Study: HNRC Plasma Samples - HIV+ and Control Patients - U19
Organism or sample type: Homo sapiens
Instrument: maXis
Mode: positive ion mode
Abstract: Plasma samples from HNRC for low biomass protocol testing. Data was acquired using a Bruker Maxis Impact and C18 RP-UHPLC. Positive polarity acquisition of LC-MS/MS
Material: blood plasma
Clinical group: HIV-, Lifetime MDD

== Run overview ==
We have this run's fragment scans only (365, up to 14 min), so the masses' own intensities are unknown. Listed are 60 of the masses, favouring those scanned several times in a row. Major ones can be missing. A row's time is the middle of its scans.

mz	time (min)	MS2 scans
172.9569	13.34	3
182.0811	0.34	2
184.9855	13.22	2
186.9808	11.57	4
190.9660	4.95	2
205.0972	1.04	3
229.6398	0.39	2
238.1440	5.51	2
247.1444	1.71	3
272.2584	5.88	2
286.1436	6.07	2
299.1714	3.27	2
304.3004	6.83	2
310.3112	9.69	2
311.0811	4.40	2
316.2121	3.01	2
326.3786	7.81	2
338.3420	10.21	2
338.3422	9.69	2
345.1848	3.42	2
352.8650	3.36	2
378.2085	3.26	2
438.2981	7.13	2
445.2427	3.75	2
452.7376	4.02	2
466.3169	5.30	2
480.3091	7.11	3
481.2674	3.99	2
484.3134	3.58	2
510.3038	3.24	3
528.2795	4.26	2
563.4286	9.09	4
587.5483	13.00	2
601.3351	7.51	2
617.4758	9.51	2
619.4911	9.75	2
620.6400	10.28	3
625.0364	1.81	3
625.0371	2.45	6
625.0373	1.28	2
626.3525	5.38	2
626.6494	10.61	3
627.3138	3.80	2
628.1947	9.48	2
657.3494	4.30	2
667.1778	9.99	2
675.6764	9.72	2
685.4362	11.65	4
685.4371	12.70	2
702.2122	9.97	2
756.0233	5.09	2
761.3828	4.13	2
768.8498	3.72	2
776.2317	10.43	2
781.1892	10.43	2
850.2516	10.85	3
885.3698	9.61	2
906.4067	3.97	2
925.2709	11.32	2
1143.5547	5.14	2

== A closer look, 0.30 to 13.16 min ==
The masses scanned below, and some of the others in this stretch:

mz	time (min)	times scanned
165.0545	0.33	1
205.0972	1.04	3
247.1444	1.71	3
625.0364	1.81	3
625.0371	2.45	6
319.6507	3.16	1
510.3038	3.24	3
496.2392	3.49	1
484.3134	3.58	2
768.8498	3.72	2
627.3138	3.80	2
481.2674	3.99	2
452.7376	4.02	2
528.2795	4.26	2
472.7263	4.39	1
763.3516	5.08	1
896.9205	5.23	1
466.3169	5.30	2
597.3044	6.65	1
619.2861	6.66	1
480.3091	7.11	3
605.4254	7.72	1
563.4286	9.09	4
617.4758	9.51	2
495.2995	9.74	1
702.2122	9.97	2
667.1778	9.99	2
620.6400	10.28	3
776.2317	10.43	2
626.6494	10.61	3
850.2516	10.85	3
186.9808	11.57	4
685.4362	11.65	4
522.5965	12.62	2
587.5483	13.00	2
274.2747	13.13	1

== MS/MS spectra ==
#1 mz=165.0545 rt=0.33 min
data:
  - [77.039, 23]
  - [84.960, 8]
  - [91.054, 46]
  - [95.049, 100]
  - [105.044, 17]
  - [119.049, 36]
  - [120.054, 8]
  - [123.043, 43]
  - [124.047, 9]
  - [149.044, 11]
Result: Tentative composition C9H9O3+. Another ion of the same compound would help confirm this.
Peak formulas, by exact mass:
123.043 C7H7O2+ loss of C2H2O
119.049 C8H7O+ loss of CH2O2
95.049 C6H7O+ loss of C3H2O2
91.054 C7H7+ loss of C2H2O3
77.039 C6H5+ loss of C3H4O3

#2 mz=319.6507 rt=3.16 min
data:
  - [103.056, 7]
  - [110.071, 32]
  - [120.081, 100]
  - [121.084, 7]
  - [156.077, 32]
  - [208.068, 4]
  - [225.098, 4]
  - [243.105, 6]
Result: Low-mass fragments fit 110.071 C5H8N3+.

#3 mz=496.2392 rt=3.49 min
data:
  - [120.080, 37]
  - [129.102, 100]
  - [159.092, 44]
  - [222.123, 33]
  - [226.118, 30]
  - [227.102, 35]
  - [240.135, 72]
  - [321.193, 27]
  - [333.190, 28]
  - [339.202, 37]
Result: Low-mass fragments fit 159.092 C10H11N2+, 129.102 C6H13N2O+, 120.080 C8H10N+.

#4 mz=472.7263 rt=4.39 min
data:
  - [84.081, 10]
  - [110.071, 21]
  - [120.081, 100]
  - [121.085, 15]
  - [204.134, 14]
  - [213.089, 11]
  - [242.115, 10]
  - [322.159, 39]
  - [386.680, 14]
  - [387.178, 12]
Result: Low-mass fragments fit 120.081 C8H10N+, 110.071 C5H8N3+, 84.081 C5H10N+.

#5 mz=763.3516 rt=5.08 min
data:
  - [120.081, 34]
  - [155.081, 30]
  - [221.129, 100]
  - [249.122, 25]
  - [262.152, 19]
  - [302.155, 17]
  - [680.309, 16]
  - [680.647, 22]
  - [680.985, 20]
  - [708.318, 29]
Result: Low-mass fragments fit 155.081 C7H11N2O2+, 120.081 C8H10N+.

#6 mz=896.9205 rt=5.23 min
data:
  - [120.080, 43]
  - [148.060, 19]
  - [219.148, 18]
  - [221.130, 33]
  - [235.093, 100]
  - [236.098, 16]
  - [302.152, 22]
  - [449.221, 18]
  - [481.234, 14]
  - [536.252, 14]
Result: Low-mass fragments fit 148.060 C5H10NO4+.

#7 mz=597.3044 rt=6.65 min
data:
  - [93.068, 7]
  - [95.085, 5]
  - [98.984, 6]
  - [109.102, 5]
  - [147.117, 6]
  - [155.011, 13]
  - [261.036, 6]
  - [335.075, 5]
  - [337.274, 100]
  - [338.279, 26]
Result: Tentatively the lipid LPI 18:2 (C27H49O12P, [M+H]+).
Peak formulas, by exact mass:
337.274 C21H37O3+
335.075 C9H20O11P+
261.036 C6H14O9P+
155.011 C3H8O5P+
147.117 C11H15+
109.102 C8H13+
98.984 H4O4P+
95.085 C7H11+

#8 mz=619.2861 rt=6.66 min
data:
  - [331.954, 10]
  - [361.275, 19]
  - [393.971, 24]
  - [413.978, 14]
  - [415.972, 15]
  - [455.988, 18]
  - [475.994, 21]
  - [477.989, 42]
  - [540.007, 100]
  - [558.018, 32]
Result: Comes out with scan 7, and together they fit one molecule, C27H49O12P, as [M+H]+ there and [M+Na]+ here. The ion is then C27H49NaO12P+.

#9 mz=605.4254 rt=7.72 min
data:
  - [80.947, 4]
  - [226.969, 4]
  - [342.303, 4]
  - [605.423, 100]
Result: Tentative composition C30H62NaO10+. Another ion of the same compound would help confirm this.

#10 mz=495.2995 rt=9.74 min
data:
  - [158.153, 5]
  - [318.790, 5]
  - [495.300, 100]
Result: The ion is C29H45NaO3P+. Another ion of the same compound would help confirm this.

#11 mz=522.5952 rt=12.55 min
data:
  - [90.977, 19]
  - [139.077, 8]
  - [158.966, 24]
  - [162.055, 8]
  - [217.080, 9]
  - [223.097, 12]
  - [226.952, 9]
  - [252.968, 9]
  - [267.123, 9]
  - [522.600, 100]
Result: Tentative composition C36H76N+. This scan alone may not settle the call.

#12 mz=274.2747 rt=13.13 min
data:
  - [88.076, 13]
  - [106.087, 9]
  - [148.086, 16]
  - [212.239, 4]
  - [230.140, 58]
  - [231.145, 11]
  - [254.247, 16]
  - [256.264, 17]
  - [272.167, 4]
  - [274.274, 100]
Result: The ion is C16H36NO2+.

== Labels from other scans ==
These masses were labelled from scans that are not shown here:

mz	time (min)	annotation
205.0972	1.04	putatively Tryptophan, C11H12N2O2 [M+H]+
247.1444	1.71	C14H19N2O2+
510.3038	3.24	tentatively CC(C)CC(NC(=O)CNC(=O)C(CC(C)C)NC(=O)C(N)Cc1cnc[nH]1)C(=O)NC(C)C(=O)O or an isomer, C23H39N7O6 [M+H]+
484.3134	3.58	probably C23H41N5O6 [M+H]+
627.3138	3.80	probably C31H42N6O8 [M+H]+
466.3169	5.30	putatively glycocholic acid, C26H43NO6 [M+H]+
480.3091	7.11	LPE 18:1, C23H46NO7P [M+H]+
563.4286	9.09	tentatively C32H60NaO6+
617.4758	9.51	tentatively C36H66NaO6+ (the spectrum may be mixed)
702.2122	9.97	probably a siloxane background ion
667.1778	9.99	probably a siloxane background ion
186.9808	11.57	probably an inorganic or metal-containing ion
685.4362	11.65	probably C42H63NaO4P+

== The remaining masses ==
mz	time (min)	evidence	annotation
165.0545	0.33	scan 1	tentatively C9H9O3+
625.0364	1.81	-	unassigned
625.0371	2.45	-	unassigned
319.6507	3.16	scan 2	unassigned
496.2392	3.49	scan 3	unassigned
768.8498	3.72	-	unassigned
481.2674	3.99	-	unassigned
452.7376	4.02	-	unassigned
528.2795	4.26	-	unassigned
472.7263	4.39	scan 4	unassigned
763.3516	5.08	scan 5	unassigned
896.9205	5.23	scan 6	unassigned
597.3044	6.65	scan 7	tentatively LPI 18:2, C27H49O12P [M+H]+
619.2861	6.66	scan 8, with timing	probably [M+Na]+ of the molecule that gives 597.3044 (tentatively LPI 18:2)
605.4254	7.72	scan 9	tentatively C30H62NaO10+
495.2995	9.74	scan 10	probably C29H45NaO3P+
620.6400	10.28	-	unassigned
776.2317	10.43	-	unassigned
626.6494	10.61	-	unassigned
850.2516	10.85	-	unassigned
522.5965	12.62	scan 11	tentatively C36H76N+
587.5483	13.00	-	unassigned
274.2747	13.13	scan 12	probably C16H36NO2+

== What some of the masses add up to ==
- At 6.65 min, 2 masses probably come from one molecule, tentatively LPI 18:2 (C27H49O12P): 597.3044 [M+H]+ and 619.2861 [M+Na]+.